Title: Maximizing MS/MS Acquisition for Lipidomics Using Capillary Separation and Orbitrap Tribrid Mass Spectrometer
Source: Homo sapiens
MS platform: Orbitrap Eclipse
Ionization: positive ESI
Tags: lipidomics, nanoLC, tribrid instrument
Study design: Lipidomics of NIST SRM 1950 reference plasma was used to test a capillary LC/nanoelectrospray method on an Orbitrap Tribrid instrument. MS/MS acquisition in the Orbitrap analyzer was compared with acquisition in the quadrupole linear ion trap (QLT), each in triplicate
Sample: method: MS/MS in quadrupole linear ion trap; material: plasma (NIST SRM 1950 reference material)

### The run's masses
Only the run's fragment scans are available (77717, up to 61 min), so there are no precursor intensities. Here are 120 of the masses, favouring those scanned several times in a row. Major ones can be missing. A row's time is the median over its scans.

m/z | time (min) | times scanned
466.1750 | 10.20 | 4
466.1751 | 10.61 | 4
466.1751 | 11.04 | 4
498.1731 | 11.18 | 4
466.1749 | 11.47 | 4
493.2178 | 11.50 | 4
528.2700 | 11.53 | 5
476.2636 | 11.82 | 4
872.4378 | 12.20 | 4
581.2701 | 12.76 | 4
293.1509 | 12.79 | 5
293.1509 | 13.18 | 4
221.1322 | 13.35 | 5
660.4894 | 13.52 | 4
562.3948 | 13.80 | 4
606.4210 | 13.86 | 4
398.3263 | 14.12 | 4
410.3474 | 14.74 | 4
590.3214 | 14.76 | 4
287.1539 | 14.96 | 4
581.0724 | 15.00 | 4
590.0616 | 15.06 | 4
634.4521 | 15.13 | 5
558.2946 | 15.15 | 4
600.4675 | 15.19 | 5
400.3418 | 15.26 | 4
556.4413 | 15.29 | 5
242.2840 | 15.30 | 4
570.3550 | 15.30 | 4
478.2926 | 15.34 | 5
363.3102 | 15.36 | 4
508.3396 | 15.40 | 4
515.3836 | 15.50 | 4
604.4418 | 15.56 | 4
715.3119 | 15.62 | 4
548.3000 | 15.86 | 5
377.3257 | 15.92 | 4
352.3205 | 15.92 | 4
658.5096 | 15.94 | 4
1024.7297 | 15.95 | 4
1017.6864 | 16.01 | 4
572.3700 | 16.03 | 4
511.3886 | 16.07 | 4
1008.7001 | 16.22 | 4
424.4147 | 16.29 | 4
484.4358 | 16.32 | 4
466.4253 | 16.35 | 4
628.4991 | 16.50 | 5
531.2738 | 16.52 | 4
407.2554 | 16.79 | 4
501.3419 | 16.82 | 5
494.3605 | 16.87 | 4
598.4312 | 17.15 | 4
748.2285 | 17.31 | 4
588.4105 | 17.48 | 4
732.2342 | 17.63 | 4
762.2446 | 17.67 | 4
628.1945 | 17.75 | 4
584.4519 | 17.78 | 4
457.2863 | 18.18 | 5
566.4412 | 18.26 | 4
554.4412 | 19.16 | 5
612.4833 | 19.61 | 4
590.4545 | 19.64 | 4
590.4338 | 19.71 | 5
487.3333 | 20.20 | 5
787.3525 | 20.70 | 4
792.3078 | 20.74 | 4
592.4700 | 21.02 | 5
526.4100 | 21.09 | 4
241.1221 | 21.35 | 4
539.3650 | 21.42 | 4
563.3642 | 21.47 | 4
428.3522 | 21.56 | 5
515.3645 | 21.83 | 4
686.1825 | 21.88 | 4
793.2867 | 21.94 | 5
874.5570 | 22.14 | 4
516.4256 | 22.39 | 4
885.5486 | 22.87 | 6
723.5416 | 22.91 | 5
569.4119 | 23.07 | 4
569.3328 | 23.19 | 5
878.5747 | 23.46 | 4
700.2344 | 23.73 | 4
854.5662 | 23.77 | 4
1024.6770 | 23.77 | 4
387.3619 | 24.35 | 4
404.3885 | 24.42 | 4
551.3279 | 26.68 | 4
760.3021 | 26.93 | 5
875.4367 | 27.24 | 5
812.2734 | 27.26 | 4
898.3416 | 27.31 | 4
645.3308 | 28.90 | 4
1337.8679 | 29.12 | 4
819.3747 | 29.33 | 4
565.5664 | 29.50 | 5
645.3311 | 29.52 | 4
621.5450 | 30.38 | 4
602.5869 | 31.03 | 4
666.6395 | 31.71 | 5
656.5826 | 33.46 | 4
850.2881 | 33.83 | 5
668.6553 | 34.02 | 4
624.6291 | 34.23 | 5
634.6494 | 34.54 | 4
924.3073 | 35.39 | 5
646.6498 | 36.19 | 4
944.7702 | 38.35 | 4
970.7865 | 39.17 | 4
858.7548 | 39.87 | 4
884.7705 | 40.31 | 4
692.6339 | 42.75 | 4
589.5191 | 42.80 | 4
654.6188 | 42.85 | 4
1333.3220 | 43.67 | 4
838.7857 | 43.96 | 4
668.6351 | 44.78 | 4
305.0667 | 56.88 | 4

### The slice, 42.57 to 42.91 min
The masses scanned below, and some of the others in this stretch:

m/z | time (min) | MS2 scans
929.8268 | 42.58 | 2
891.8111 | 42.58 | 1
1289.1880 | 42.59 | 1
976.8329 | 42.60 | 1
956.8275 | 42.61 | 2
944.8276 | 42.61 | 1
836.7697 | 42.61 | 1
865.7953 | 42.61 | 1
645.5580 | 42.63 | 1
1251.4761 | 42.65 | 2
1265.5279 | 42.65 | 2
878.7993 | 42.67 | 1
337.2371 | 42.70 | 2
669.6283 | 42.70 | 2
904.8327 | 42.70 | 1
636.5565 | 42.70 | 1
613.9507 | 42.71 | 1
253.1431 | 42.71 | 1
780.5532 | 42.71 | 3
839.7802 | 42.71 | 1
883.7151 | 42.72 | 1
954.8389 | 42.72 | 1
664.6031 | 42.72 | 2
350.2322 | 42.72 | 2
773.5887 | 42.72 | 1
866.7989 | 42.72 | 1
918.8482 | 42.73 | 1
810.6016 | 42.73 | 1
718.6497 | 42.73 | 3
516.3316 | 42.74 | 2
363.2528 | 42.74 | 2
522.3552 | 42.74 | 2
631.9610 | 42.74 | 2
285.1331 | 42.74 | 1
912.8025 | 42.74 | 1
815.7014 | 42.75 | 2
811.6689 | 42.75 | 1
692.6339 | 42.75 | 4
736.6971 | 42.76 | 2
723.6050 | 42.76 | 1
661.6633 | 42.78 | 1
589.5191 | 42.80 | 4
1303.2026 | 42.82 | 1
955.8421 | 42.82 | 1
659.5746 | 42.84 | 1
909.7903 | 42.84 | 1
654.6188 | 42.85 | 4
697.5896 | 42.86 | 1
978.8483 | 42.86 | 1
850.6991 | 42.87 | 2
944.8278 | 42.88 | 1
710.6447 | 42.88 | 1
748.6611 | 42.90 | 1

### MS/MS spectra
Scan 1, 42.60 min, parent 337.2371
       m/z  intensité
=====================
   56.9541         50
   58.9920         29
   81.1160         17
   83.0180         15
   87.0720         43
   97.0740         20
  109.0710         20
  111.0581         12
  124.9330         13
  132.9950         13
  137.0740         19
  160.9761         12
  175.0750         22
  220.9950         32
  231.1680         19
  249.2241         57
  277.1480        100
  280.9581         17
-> Ion formula probably C20H33O4+. Much of the strong signal is not assigned to this ion.

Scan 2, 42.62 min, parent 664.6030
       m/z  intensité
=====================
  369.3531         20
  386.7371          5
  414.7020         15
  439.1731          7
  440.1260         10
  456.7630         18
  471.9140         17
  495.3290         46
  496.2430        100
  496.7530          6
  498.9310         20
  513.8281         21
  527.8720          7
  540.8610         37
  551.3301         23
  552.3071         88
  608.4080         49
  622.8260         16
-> Ion formula probably C45H78NO2+. Much of the strong signal is not assigned to this ion.

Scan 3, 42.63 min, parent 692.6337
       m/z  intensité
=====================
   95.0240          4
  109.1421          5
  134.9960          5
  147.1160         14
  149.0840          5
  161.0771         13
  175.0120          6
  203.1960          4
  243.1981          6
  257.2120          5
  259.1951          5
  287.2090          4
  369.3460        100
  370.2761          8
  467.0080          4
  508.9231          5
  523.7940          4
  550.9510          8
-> Ion formula C47H82NO2+; adduct and structure open. Much of the strong signal is not assigned to this ion.

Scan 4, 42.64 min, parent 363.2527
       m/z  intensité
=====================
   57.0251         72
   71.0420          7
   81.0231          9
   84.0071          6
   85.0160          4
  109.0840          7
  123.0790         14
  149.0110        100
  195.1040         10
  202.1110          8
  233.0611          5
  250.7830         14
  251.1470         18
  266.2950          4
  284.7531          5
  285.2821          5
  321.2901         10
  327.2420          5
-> Ion formula C22H35O4+; adduct and structure open. A better scan would help confirm this. Much of the strong signal is not assigned to this ion.

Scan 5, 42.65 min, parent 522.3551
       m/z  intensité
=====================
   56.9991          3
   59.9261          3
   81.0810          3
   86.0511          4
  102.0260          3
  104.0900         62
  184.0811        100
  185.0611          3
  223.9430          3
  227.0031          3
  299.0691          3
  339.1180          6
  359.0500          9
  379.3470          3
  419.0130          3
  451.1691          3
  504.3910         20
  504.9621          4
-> Ion formula probably C26H53NO7P+.

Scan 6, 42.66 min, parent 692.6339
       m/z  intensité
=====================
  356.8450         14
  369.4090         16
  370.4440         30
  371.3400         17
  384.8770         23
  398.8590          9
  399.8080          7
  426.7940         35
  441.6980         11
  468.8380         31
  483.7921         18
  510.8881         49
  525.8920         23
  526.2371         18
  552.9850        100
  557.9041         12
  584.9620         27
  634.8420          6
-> Ion formula probably C47H82NO2+. Much of the strong signal is not assigned to this ion.

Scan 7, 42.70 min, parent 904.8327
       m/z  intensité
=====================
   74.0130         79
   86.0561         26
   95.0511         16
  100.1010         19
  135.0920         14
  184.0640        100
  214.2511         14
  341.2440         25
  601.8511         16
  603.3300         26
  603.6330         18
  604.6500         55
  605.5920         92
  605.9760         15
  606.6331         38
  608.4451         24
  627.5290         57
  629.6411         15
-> Ion formula probably C57H110NO6+.

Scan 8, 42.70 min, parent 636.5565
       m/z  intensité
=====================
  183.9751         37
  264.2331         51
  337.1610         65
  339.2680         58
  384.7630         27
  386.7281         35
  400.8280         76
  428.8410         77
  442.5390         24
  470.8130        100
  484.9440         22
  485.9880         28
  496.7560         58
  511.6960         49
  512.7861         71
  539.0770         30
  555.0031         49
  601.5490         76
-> Reads as inorganic or metal-containing ion.

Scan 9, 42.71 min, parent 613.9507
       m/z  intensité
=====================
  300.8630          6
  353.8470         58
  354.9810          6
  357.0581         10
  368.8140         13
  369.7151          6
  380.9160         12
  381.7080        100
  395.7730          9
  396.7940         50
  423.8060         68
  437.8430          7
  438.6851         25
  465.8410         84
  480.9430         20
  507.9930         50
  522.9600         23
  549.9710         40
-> Reads as inorganic or metal-containing ion.

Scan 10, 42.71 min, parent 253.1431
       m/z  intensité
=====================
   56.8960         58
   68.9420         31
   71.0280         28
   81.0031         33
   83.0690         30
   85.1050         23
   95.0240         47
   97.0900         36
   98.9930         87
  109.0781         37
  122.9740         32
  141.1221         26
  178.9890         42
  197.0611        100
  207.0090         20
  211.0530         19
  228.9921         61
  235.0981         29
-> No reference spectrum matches. No formula scored well.

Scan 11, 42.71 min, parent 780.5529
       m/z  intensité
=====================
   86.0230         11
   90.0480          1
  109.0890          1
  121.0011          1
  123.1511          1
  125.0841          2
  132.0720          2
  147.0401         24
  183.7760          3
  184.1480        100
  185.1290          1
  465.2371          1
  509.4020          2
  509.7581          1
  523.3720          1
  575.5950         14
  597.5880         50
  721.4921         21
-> Ion formula probably C44H79NO8P+. Much of the strong signal is not assigned to this ion.

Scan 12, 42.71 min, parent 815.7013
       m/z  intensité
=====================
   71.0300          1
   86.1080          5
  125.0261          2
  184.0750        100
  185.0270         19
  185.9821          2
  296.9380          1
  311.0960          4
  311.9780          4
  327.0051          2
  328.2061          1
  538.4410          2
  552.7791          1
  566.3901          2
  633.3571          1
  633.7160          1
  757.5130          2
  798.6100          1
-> Ion C47H96N2O6P+, likely [M+H]+ of C47H95N2O6P; structure open.
Annotated peaks:
  184.0750 C12H10NO+

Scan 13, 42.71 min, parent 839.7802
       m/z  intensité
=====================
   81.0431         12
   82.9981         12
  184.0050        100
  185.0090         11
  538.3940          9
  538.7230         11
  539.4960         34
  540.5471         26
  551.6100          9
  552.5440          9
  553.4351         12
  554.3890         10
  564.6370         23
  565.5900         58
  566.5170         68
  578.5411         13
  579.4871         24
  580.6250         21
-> Ion formula probably C51H103N2O6+. Another ion of the same compound would help confirm this.

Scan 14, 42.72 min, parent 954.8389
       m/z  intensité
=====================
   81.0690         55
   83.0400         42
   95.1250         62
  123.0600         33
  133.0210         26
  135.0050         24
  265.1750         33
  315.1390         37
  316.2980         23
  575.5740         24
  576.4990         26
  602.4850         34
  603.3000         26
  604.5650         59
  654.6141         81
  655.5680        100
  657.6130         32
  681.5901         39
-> Ion formula probably C61H110NO6+. What was isolated is the M+2 isotope of that ion.

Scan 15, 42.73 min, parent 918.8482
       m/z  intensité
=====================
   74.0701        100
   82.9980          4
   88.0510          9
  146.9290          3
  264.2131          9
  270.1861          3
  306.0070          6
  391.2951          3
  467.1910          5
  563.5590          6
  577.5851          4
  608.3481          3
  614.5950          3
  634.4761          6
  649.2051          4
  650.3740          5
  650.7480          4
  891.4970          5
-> Ion formula probably C58H112NO6+. Much of the strong signal is not assigned to this ion.

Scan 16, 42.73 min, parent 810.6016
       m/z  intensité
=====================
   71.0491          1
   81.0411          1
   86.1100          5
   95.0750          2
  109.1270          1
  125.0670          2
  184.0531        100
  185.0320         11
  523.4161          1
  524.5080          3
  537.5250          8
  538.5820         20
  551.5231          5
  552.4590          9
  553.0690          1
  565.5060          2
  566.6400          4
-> Ion formula probably C46H85NO8P+.

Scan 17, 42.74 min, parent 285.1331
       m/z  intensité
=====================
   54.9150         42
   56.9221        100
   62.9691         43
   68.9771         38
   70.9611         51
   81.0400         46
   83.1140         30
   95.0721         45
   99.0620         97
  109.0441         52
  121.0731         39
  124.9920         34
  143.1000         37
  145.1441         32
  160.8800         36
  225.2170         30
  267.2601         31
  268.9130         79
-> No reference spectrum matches. No formula scored well.

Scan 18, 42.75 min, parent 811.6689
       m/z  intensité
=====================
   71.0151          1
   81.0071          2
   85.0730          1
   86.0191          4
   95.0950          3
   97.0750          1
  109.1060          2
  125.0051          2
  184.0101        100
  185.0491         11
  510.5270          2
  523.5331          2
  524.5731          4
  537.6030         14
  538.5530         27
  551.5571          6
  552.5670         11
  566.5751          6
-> Ion formula probably C47H92N2O6P+. A better scan would help confirm this.

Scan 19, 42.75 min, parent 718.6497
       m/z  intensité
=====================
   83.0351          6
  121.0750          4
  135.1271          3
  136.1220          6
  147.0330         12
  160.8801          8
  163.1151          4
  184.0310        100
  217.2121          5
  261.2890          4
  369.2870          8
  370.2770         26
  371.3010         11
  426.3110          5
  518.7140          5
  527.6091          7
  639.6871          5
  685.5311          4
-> Ion formula C49H84NO2+; adduct and structure open. A better scan would help confirm this.

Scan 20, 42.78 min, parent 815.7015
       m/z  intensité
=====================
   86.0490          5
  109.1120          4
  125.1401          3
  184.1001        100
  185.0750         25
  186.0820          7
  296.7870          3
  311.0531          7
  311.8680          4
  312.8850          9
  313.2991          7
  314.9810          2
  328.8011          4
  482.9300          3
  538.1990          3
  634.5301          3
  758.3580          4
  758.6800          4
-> Ion formula probably C47H96N2O6P+.

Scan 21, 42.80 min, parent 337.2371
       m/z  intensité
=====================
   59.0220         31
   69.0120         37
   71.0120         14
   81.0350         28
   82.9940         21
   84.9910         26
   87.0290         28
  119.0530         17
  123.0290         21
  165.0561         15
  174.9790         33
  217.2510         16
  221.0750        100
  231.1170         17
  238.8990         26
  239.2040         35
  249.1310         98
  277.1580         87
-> Ion formula probably C20H33O4+. Much of the strong signal is not assigned to this ion.

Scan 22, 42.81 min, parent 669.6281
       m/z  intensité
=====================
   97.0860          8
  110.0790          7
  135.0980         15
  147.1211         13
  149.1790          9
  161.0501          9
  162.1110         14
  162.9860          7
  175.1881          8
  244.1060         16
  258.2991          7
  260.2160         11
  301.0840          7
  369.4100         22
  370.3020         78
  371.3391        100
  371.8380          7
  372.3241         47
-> Ion formula probably C44H81N2O2+. Another ion of the same compound would help confirm this.

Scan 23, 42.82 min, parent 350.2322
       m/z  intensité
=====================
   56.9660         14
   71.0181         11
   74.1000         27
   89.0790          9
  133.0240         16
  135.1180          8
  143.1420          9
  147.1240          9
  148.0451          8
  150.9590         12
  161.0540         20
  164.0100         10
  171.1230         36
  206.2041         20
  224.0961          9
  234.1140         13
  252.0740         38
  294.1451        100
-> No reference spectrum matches. No formula scored well.

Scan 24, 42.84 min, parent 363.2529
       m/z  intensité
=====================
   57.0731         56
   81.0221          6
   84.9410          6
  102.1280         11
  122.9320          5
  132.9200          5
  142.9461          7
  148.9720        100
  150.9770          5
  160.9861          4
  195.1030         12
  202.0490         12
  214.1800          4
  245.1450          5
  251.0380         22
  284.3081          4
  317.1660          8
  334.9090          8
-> Ion formula probably C22H35O4+. Much of the strong signal is not assigned to this ion.

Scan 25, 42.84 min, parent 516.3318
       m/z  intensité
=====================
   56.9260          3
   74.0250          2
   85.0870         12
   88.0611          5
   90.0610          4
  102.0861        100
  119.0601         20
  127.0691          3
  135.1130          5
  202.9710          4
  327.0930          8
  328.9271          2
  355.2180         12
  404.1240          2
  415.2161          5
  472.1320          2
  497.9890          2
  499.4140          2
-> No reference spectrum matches. No formula scored well.

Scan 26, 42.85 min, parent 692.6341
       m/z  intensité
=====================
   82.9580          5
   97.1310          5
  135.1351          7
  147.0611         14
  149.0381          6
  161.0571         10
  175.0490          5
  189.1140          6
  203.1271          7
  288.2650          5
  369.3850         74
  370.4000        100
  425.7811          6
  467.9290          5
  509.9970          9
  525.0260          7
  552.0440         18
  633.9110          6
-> Ion formula C47H82NO2+; adduct and structure open. A better scan would help confirm this. Much of the strong signal is not assigned to this ion.

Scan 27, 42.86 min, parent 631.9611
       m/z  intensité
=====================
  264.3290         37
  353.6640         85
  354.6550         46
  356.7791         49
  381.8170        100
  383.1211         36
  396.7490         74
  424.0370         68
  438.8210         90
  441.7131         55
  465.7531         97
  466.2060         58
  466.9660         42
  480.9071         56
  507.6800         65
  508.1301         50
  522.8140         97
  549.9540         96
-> Reads as inorganic or metal-containing ion.

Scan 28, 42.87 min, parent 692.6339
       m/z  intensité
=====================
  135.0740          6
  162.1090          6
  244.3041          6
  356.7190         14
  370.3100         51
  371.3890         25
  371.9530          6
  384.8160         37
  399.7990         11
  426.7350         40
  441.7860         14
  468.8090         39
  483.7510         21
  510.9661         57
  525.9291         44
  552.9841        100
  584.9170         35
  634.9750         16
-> Ion formula C47H82NO2+; adduct and structure open. A better scan would help confirm this. Much of the strong signal is not assigned to this ion.

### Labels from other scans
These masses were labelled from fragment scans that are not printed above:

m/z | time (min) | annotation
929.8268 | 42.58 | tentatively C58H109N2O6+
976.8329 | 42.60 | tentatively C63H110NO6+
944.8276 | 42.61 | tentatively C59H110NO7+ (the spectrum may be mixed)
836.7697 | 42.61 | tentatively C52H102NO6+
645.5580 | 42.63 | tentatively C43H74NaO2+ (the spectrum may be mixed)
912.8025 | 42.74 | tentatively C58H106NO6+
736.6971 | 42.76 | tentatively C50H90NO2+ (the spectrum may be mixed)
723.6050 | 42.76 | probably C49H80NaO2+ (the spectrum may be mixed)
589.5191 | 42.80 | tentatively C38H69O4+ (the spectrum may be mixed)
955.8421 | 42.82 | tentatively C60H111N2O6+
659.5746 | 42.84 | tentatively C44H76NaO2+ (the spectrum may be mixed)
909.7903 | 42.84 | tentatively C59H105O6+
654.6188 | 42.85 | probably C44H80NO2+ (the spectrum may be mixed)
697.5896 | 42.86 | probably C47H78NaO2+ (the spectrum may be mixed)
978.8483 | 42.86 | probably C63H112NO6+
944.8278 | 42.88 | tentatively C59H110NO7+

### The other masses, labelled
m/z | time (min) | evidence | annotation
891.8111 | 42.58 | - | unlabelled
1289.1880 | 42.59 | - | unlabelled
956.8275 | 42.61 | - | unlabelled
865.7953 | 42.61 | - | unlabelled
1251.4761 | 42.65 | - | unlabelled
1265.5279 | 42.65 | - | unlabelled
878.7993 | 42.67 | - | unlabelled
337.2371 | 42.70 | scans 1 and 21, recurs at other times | tentatively C20H33O4+ (the spectrum may be mixed) (perhaps background, or a peak's tail)
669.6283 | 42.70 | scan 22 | tentatively C44H81N2O2+
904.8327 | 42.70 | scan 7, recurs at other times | tentatively C57H110NO6+ (perhaps background, or a peak's tail)
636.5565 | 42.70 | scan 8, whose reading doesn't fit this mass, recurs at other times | unlabelled (perhaps background, or a peak's tail)
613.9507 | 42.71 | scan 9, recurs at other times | probably an inorganic or metal-containing ion (perhaps background, or a peak's tail)
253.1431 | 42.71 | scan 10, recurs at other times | unlabelled (perhaps background, or a peak's tail)
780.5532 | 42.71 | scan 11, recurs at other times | tentatively C44H79NO8P+ (the spectrum may be mixed) (perhaps background, or a peak's tail)
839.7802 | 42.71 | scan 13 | tentatively C51H103N2O6+
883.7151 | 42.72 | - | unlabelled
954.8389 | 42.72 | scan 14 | perhaps an isotope peak of C61H110NO6+
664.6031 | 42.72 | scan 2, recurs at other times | tentatively C45H78NO2+ (the spectrum may be mixed) (perhaps background, or a peak's tail)
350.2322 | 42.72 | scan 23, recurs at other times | unlabelled (perhaps background, or a peak's tail)
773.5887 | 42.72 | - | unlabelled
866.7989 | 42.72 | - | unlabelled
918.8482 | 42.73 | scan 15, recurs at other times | tentatively C58H112NO6+ (the spectrum may be mixed) (perhaps background, or a peak's tail)
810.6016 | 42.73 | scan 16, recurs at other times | tentatively C46H85NO8P+ (perhaps background, or a peak's tail)
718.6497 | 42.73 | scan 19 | probably C49H84NO2+
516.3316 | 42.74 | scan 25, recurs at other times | unlabelled (perhaps background, or a peak's tail)
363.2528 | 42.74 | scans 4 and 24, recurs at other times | probably C22H35O4+ (the spectrum may be mixed) (perhaps background, or a peak's tail)
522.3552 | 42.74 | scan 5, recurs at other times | tentatively C26H53NO7P+ (perhaps background, or a peak's tail)
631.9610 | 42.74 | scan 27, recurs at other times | probably an inorganic or metal-containing ion (perhaps background, or a peak's tail)
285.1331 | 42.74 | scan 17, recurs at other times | unlabelled (perhaps background, or a peak's tail)
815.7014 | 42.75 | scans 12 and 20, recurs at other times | probably C47H95N2O6P [M+H]+ (perhaps background, or a peak's tail)
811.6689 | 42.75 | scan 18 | tentatively C47H92N2O6P+
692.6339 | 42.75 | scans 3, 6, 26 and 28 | probably C47H82NO2+ (the spectrum may be mixed)
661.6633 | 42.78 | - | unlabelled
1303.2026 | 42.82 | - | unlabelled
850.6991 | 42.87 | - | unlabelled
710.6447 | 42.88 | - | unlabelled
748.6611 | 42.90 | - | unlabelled